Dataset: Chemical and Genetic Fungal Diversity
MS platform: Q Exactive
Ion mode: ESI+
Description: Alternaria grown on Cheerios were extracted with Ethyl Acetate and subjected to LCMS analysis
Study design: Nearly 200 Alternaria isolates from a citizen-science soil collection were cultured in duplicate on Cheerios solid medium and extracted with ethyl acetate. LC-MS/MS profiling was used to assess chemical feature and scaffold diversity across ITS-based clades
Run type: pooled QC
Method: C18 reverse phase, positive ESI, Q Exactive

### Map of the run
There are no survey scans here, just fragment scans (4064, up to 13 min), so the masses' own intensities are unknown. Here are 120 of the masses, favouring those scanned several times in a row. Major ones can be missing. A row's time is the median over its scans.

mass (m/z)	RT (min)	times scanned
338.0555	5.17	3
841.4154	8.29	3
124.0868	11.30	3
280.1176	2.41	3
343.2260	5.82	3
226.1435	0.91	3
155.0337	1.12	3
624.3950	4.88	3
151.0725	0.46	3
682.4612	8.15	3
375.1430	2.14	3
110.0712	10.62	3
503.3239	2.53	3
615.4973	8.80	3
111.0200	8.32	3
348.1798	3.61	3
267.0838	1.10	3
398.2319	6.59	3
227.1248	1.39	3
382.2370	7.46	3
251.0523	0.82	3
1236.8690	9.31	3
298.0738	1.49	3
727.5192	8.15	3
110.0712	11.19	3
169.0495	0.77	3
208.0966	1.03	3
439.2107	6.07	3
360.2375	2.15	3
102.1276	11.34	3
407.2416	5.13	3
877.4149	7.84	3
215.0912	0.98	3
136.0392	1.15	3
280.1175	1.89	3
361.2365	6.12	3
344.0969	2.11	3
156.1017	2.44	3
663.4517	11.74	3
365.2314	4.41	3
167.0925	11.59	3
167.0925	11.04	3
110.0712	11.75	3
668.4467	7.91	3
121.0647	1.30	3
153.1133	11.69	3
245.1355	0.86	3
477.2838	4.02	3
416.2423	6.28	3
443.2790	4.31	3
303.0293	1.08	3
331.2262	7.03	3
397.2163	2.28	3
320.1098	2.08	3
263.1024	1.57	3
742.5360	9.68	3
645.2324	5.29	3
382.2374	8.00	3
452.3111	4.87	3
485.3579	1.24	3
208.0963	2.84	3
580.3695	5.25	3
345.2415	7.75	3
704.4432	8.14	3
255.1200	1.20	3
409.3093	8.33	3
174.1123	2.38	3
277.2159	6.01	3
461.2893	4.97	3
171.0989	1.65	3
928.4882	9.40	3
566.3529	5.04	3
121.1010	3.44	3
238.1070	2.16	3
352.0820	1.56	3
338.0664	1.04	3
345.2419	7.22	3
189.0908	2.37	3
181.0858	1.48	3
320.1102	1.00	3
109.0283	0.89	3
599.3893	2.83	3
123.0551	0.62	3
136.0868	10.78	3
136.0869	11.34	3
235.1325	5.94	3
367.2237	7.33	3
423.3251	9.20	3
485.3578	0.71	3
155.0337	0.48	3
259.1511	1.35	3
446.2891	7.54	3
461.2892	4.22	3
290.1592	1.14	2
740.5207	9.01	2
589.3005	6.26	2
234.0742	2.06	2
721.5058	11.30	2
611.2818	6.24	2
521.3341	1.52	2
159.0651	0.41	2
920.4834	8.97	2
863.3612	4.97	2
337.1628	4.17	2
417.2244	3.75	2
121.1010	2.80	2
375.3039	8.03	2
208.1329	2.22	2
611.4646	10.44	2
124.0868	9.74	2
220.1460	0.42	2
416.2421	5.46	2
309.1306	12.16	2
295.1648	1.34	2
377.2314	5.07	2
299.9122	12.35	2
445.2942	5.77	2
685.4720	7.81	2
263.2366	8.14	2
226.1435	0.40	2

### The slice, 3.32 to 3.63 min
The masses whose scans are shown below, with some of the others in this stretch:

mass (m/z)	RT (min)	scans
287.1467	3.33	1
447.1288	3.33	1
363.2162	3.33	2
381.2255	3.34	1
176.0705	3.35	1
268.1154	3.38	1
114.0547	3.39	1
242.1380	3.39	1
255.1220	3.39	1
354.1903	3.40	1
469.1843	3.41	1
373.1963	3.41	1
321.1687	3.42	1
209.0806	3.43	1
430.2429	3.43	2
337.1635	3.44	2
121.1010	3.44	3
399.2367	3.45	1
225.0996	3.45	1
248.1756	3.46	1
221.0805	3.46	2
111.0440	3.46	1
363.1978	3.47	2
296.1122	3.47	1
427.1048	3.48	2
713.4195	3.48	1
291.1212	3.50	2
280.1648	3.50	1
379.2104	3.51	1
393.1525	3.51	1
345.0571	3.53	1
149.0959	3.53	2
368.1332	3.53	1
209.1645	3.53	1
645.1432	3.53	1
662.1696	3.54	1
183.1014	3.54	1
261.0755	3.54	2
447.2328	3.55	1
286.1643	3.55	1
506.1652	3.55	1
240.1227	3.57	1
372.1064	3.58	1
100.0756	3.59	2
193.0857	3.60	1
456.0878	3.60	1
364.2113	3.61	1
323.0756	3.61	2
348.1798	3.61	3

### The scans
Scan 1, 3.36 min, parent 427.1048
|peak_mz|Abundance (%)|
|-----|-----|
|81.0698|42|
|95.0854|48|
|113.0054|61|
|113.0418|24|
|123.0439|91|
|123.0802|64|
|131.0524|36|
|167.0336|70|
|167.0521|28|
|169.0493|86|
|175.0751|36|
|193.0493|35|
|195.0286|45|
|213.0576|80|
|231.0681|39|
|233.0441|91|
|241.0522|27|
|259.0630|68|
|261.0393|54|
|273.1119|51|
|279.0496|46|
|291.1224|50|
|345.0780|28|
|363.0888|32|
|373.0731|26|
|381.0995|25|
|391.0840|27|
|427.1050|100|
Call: Composition C19H23O9S+; not identified further.
Peak formulas, by exact mass:
- m/z 81.0698 C6H9+
- m/z 95.0854 C7H11+
- m/z 113.0054 C5H5OS+
- m/z 113.0418 C6H9S+
- m/z 123.0439 C7H7O2+
- m/z 123.0802 C8H11O+
- m/z 131.0524 C6H11OS+
- m/z 167.0336 C8H7O4+
- m/z 167.0521 C9H11OS+
- m/z 169.0493 C8H9O4+
- m/z 175.0751 C11H11O2+
- m/z 193.0493 C10H9O4+
- m/z 195.0286 C9H7O5+
- m/z 213.0576 C10H13O3S+
- m/z 231.0681 C10H15O4S+
- m/z 233.0441 C12H9O5+
- m/z 241.0522 C11H13O4S+
- m/z 259.0630 C11H15O5S+
- m/z 261.0393 C13H9O6+
- m/z 273.1119 C16H17O4+
- m/z 279.0496 C13H11O7+
- m/z 291.1224 C16H19O5+
- m/z 345.0780 C18H17O5S+
- m/z 363.0888 C18H19O6S+ loss of CH2O2 + H2O
- m/z 373.0731 C19H17O6S+ loss of 3 H2O
- m/z 381.0995 C18H21O7S+ loss of CH2O2
- m/z 391.0840 C19H19O7S+ loss of 2 H2O
- m/z 427.1050 C19H23O9S+ (precursor)

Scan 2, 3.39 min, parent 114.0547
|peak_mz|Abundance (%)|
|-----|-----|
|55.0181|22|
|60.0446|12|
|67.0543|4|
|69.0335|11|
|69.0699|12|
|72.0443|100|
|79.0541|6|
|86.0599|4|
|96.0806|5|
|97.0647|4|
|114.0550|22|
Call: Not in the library, but it fragments like 5,6-Dihydrouracil (O=C1CCNC(=O)N1) offset by -0.9952 = +CH -N. So [M+H]+ of C5H7NO2. The link is tentative.
Peak formulas, by exact mass:
- m/z 55.0181 C3H3O+ loss of C2H5NO
- m/z 60.0446 C2H6NO+ loss of C3H2O
- m/z 69.0335 C4H5O+ loss of CH3NO
- m/z 72.0443 C3H6NO+ loss of C2H2O
- m/z 86.0599 C4H8NO+ loss of CO
- m/z 114.0550 C5H8NO2+ (precursor)

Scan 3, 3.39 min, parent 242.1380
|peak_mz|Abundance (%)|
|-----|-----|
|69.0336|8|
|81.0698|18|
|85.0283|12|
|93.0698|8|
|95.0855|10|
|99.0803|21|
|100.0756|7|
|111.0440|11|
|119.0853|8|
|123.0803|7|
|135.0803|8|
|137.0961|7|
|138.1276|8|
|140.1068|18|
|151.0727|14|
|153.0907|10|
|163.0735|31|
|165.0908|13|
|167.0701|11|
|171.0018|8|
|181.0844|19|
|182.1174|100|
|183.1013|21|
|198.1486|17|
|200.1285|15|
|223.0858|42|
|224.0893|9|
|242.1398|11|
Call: Ion formula probably C12H20NO4+. Another ion of the same compound would help confirm this.
Peak formulas, by exact mass:
- m/z 69.0336 C4H5O+
- m/z 81.0698 C6H9+
- m/z 85.0283 C4H5O2+
- m/z 93.0698 C7H9+
- m/z 95.0855 C7H11+
- m/z 99.0803 C6H11O+
- m/z 111.0440 C6H7O2+
- m/z 119.0853 C9H11+
- m/z 123.0803 C8H11O+
- m/z 135.0803 C9H11O+
- m/z 137.0961 C9H13O+
- m/z 153.0907 C9H13O2+ loss of C3H7NO2
- m/z 165.0908 C10H13O2+ loss of C2H7NO2
- m/z 167.0701 C9H11O3+ loss of C3H9NO
- m/z 182.1174 C10H16NO2+ loss of C2H4O2
- m/z 183.1013 C10H15O3+ loss of C2H5NO
- m/z 198.1486 C11H20NO2+ loss of CO2
- m/z 200.1285 C10H18NO3+ loss of C2H2O
- m/z 242.1398 C12H20NO4+ (precursor)

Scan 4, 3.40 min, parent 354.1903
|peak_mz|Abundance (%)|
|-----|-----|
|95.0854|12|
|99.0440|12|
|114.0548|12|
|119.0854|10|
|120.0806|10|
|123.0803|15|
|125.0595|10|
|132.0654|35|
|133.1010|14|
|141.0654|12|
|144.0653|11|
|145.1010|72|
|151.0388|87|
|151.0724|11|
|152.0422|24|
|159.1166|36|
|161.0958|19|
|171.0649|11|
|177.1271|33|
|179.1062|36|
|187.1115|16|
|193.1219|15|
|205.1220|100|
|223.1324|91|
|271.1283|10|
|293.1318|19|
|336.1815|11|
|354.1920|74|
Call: Ion formula probably C18H28NO6+.
Peak formulas, by exact mass:
- m/z 95.0854 C7H11+
- m/z 99.0440 C5H7O2+
- m/z 114.0548 C5H8NO2+
- m/z 119.0854 C9H11+
- m/z 120.0806 C8H10N+
- m/z 123.0803 C8H11O+
- m/z 125.0595 C7H9O2+
- m/z 132.0654 C5H10NO3+
- m/z 133.1010 C10H13+
- m/z 144.0653 C6H10NO3+
- m/z 145.1010 C11H13+
- m/z 151.0388 C8H7O3+
- m/z 159.1166 C12H15+
- m/z 161.0958 C11H13O+
- m/z 171.0649 C8H11O4+
- m/z 177.1271 C12H17O+
- m/z 179.1062 C11H15O2+
- m/z 187.1115 C13H15O+
- m/z 193.1219 C12H17O2+
- m/z 205.1220 C13H17O2+
- m/z 223.1324 C13H19O3+
- m/z 354.1920 C18H28NO6+ (precursor)

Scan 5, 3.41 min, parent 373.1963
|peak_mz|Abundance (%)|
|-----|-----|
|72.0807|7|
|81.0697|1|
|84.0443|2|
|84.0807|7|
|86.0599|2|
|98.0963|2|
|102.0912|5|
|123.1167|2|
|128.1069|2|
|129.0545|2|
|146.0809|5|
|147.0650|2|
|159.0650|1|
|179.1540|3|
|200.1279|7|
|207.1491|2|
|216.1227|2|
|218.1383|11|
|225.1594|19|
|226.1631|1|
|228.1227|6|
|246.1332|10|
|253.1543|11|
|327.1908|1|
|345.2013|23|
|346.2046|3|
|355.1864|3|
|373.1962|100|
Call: C17H29N2O7+; most likely C17H28N2O7 as [M+H]+. No structure assigned.
Peak formulas, by exact mass:
- m/z 72.0807 C4H10N+
- m/z 81.0697 C6H9+
- m/z 84.0443 C4H6NO+
- m/z 84.0807 C5H10N+
- m/z 86.0599 C4H8NO+
- m/z 98.0963 C6H12N+
- m/z 102.0912 C5H12NO+
- m/z 123.1167 C9H15+
- m/z 128.1069 C7H14NO+
- m/z 129.0545 C6H9O3+
- m/z 146.0809 C6H12NO3+
- m/z 147.0650 C6H11O4+
- m/z 159.0650 C7H11O4+
- m/z 179.1540 C11H19N2+
- m/z 200.1279 C10H18NO3+
- m/z 207.1491 C12H19N2O+
- m/z 216.1227 C10H18NO4+
- m/z 218.1383 C10H20NO4+
- m/z 225.1594 C12H21N2O2+
- m/z 228.1227 C11H18NO4+
- m/z 246.1332 C11H20NO5+
- m/z 253.1543 C13H21N2O3+
- m/z 327.1908 C16H27N2O5+ loss of CH2O2
- m/z 345.2013 C16H29N2O6+ loss of CO
- m/z 355.1864 C17H27N2O6+ loss of H2O
- m/z 373.1962 C17H29N2O7+ (precursor)

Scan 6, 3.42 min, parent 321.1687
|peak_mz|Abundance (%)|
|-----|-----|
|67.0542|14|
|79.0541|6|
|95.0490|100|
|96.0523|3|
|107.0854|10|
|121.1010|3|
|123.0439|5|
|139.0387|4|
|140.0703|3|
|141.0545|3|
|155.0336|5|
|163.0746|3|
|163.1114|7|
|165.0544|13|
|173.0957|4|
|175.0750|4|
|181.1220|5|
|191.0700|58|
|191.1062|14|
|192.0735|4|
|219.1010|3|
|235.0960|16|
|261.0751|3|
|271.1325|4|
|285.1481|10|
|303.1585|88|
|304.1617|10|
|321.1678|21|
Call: C18H25O5+; most likely C18H24O5 as [M+H]+. No structure assigned.
Peak formulas, by exact mass:
- m/z 67.0542 C5H7+
- m/z 79.0541 C6H7+
- m/z 95.0490 C6H7O+
- m/z 107.0854 C8H11+
- m/z 123.0439 C7H7O2+
- m/z 155.0336 C7H7O4+
- m/z 163.1114 C11H15O+
- m/z 165.0544 C9H9O3+
- m/z 175.0750 C11H11O2+
- m/z 181.1220 C11H17O2+
- m/z 191.0700 C11H11O3+
- m/z 191.1062 C12H15O2+
- m/z 235.0960 C13H15O4+ loss of C5H10O
- m/z 271.1325 C17H19O3+
- m/z 285.1481 C18H21O3+ loss of 2 H2O
- m/z 303.1585 C18H23O4+ loss of H2O
- m/z 321.1678 C18H25O5+ (precursor)

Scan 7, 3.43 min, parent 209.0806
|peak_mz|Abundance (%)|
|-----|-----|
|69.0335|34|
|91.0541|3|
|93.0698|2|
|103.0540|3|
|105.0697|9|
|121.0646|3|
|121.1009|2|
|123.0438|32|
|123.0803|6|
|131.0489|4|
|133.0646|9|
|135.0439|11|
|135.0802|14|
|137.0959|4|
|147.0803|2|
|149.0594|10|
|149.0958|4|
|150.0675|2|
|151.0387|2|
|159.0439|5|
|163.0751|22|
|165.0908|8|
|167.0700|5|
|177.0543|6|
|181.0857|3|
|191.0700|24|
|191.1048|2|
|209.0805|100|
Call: Composition C11H13O4+; not identified further.
Peak formulas, by exact mass:
- m/z 69.0335 C4H5O+
- m/z 91.0541 C7H7+
- m/z 93.0698 C7H9+
- m/z 103.0540 C8H7+
- m/z 105.0697 C8H9+
- m/z 121.0646 C8H9O+ loss of C3H4O3
- m/z 121.1009 C9H13+ loss of C2O4
- m/z 123.0438 C7H7O2+ loss of C4H6O2
- m/z 123.0803 C8H11O+ loss of C3H2O3
- m/z 131.0489 C9H7O+ loss of C2H6O3
- m/z 133.0646 C9H9O+ loss of C2H4O3
- m/z 135.0439 C8H7O2+ loss of C3H6O2
- m/z 135.0802 C9H11O+ loss of C2H2O3
- m/z 137.0959 C9H13O+ loss of C2O3
- m/z 147.0803 C10H11O+ loss of CH2O3
- m/z 149.0594 C9H9O2+ loss of C2H4O2
- m/z 151.0387 C8H7O3+ loss of C3H6O
- m/z 159.0439 C10H7O2+
- m/z 163.0751 C10H11O2+ loss of CH2O2
- m/z 165.0908 C10H13O2+ loss of CO2
- m/z 167.0700 C9H11O3+ loss of C2H2O
- m/z 177.0543 C10H9O3+ loss of CH4O
- m/z 181.0857 C10H13O3+ loss of CO
- m/z 191.0700 C11H11O3+ loss of H2O
- m/z 209.0805 C11H13O4+ (precursor)

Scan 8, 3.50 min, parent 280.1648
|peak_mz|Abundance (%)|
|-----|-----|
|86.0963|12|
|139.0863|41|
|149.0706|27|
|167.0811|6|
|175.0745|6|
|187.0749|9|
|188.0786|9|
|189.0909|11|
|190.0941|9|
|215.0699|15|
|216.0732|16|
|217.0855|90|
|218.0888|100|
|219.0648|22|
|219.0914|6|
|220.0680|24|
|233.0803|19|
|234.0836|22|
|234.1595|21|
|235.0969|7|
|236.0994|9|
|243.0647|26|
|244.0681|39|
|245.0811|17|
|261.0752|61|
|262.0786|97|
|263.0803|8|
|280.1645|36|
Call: Ion formula probably C14H22N3O3+. A better scan would help confirm this. Much of the strong signal is not assigned to this ion.

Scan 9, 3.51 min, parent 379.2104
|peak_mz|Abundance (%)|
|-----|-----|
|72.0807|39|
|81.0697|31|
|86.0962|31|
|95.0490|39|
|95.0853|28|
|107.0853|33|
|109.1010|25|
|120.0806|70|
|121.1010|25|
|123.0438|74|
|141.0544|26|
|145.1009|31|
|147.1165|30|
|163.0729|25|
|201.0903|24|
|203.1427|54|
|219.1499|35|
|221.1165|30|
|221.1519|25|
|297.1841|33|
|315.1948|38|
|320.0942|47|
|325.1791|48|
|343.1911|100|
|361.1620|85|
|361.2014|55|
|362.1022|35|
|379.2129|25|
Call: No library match. No formula scored well. Neutral losses: 3 H2O to 325.1791, CH2O2 + H2O to 315.1948. Low-mass fragments fit 147.1165 C11H15+, 145.1009 C11H13+, 141.0544 C7H9O3+, 123.0438 C7H7O2+, 121.1010 C9H13+, 120.0806 C8H10N+, 109.1010 C8H13+, 107.0853 C8H11+, 95.0853 C7H11+, 95.0490 C6H7O+, 86.0962 C5H12N+, 81.0697 C6H9+, 72.0807 C4H10N+. Possible markers: 120.0806 (phenylalanine immonium), 86.0962 (leucine or isoleucine immonium).

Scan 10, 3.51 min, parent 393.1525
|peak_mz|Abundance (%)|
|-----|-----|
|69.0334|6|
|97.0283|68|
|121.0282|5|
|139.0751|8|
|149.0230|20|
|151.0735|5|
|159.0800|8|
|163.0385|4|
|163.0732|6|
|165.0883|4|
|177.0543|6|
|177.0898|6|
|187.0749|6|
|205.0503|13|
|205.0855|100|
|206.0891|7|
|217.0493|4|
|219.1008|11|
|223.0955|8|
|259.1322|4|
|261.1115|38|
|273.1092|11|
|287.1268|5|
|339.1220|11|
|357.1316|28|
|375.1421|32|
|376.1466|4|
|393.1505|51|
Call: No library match. Formula candidates: C19H22N4NaO4+, score 0.27; C14H26N4O7P+, score 0.15. Neutral losses: H2O to 375.1421, 2 H2O to 357.1316, 3 H2O to 339.1220, C5H8O4 to 261.1115. Low-mass fragments fit 97.0283 C5H5O2+, 69.0334 C4H5O+.

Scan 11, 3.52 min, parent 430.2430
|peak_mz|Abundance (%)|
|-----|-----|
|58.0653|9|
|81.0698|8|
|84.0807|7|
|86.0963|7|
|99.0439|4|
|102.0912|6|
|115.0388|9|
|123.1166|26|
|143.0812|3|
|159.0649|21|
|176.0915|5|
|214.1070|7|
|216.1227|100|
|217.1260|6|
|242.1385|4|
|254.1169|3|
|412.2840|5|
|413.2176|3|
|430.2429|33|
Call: [M+H]+ of C21H35NO8, probably COC(=O)CCC(=O)OCCN1C(C)(C)CC(OC(=O)CCC(=O)OC)CC1(C)C.
Peak formulas, by exact mass:
- m/z 58.0653 C3H8N+
- m/z 81.0698 C6H9+
- m/z 84.0807 C5H10N+ tetrahydropyridinium (piperidine type)
- m/z 86.0963 C5H12N+
- m/z 102.0912 C5H12NO+
- m/z 115.0388 C5H7O3+
- m/z 123.1166 C9H15+
- m/z 159.0649 C7H11O4+
- m/z 176.0915 C7H14NO4+
- m/z 214.1070 C10H16NO4+
- m/z 216.1227 C10H18NO4+
- m/z 242.1385 C12H20NO4+
- m/z 430.2429 C21H36NO8+ (precursor)
Possible structures for C21H35NO8 [M+H]+ (probability):
- COC(=O)CCC(=O)OCCN1C(C)(C)CC(OC(=O)CCC(=O)OC)CC1(C)C: 75%
- not listed: 25%

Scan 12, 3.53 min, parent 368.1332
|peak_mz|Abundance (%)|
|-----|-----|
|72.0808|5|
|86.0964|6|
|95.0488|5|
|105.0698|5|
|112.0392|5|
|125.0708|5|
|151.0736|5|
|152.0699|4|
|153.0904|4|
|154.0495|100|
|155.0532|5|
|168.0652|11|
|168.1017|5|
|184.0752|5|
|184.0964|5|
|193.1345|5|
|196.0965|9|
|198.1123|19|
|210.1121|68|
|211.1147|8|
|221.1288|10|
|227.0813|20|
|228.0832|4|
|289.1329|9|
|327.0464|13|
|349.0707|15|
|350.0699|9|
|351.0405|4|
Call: Ion formula probably C17H22NO8+. A better scan would help confirm this.
Peak formulas, by exact mass:
- m/z 95.0488 C6H7O+
- m/z 105.0698 C8H9+
- m/z 152.0699 C8H10NO2+
- m/z 153.0904 C9H13O2+
- m/z 154.0495 C7H8NO3+
- m/z 168.0652 C8H10NO3+
- m/z 168.1017 C9H14NO2+
- m/z 184.0752 C12H10NO+
- m/z 184.0964 C9H14NO3+
- m/z 196.0965 C10H14NO3+
- m/z 198.1123 C10H16NO3+
- m/z 210.1121 C11H16NO3+

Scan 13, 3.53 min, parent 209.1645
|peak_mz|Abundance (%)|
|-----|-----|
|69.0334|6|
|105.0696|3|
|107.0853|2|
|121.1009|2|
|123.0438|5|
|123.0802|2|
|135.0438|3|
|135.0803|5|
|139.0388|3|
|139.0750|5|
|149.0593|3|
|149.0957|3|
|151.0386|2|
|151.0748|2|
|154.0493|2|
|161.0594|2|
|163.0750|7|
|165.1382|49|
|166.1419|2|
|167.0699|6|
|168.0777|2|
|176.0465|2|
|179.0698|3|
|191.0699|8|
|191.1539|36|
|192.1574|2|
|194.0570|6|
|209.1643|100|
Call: Ion formula probably C12H21N2O+.
Peak formulas, by exact mass:
- m/z 69.0334 C4H5O+
- m/z 105.0696 C8H9+
- m/z 107.0853 C8H11+
- m/z 121.1009 C9H13+ loss of C3H8N2O
- m/z 123.0802 C8H11O+ loss of C4H10N2
- m/z 135.0803 C9H11O+ loss of C3H10N2
- m/z 149.0957 C10H13O+ loss of C2H8N2
- m/z 165.1382 C10H17N2+ loss of C2H4O
- m/z 191.1539 C12H19N2+ loss of H2O
- m/z 209.1643 C12H21N2O+ (precursor)

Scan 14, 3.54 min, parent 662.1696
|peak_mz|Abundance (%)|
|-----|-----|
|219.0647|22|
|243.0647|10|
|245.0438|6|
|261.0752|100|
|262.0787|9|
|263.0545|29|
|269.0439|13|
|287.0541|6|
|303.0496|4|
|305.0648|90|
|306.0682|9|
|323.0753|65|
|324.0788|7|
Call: Ion formula probably C30H32NO16+. Another ion of the same compound would help confirm this.
Peak formulas, by exact mass:
- m/z 219.0647 C12H11O4+
- m/z 243.0647 C14H11O4+
- m/z 245.0438 C13H9O5+
- m/z 261.0752 C14H13O5+
- m/z 263.0545 C13H11O6+
- m/z 269.0439 C15H9O5+
- m/z 287.0541 C15H11O6+
- m/z 305.0648 C15H13O7+
- m/z 323.0753 C15H15O8+

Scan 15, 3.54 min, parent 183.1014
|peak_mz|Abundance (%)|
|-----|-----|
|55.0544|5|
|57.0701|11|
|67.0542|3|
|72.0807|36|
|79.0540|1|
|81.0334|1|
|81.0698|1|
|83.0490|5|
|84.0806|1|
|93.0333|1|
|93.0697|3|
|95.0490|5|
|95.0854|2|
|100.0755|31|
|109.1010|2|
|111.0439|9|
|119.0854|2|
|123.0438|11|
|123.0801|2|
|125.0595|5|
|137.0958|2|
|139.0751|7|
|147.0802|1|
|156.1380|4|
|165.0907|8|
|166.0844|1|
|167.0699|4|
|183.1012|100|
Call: Composition C10H15O3+; not identified further.

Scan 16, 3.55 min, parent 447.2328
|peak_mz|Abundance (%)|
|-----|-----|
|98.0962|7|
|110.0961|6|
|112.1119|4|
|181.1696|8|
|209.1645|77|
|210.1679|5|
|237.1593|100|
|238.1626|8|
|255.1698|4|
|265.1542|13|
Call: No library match. Formula candidates: C20H35N2O9+, score 0.73. Under C20H35N2O9+: assigned ions: 265.1542 C14H21N2O3+, 237.1593 C13H21N2O2+, 209.1645 C12H21N2O+, 181.1696 C11H21N2+, 112.1119 C7H14N+, 110.0961 C7H12N+, 98.0962 C6H12N+.

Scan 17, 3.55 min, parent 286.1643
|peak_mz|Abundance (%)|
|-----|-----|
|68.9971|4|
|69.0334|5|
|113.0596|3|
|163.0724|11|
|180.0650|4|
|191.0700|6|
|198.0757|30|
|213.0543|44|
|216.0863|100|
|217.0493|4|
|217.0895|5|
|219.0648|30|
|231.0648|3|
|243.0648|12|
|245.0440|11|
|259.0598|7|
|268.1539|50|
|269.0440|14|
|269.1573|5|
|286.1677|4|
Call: C14H24NO5+; most likely C14H23NO5 as [M+H]+. No structure assigned. A better scan would help confirm this.
Peak formulas, by exact mass:
- m/z 68.9971 C3HO2+
- m/z 69.0334 C4H5O+
- m/z 191.0700 C11H11O3+
- m/z 198.0757 C9H12NO4+ loss of C5H12O
- m/z 216.0863 C9H14NO5+ loss of C5H10
- m/z 268.1539 C14H22NO4+ loss of H2O
- m/z 286.1677 C14H24NO5+ (precursor)

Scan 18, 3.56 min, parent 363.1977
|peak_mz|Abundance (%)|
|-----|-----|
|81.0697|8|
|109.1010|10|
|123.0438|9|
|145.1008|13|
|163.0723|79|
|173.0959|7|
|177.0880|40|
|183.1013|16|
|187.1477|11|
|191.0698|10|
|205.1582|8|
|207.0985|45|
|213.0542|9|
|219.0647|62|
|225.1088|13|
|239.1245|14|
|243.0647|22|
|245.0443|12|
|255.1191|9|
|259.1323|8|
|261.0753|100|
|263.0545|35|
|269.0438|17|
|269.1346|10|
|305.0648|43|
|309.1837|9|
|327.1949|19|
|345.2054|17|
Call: Ion formula probably C13H27N6O6+. A better scan would help confirm this.

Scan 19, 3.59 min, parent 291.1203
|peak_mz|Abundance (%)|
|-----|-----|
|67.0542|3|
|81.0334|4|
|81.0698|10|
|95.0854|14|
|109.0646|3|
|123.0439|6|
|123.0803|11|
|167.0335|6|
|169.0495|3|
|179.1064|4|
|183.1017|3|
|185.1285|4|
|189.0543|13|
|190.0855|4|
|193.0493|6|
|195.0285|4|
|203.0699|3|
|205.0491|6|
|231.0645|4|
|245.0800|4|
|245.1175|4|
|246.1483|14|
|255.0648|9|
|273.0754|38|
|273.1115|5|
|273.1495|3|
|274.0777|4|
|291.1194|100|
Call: Ion formula probably C14H20NaO5+. A better scan would help confirm this.

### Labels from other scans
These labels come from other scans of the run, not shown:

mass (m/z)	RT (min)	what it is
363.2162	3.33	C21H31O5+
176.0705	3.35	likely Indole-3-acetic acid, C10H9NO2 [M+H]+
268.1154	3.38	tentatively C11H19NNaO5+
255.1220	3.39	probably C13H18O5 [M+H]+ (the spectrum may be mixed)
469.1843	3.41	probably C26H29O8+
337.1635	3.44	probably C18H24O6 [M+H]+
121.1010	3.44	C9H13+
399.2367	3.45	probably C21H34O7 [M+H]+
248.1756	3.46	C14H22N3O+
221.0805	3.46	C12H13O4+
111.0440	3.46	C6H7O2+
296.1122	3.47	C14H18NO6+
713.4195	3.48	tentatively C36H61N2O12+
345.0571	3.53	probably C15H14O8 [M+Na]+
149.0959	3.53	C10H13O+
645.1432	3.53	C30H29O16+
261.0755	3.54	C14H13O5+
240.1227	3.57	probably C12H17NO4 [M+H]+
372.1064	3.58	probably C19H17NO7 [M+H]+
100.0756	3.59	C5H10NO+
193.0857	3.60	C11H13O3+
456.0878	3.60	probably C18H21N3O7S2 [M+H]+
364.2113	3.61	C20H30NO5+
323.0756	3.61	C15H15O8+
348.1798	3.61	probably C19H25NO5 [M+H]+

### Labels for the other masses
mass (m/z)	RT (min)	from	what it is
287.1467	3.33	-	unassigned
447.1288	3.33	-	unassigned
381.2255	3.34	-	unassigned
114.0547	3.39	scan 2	probably C5H7NO2 [M+H]+
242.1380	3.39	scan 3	tentatively C12H20NO4+
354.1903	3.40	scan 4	tentatively C18H28NO6+
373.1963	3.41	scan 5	probably C17H28N2O7 [M+H]+
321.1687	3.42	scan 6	probably C18H24O5 [M+H]+
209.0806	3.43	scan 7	C11H13O4+
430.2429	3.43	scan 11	likely COC(=O)CCC(=O)OCCN1C(C)(C)CC(OC(=O)CCC(=O)OC)CC1(C)C, C21H35NO8 [M+H]+, usually a lab contaminant
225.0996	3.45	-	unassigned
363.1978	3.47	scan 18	tentatively C13H27N6O6+
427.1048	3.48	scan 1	C19H23O9S+
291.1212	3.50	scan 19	tentatively C14H20NaO5+
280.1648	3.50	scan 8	tentatively C14H22N3O3+ (the spectrum may be mixed)
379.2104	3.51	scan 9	unassigned
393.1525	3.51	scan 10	unassigned
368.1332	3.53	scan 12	tentatively C17H22NO8+
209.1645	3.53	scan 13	tentatively C12H21N2O+
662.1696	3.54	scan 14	tentatively C30H32NO16+
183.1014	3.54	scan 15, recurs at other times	probably C10H15O3+ (perhaps background, or a peak's tail)
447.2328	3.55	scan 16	unassigned
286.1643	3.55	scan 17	probably C14H23NO5 [M+H]+
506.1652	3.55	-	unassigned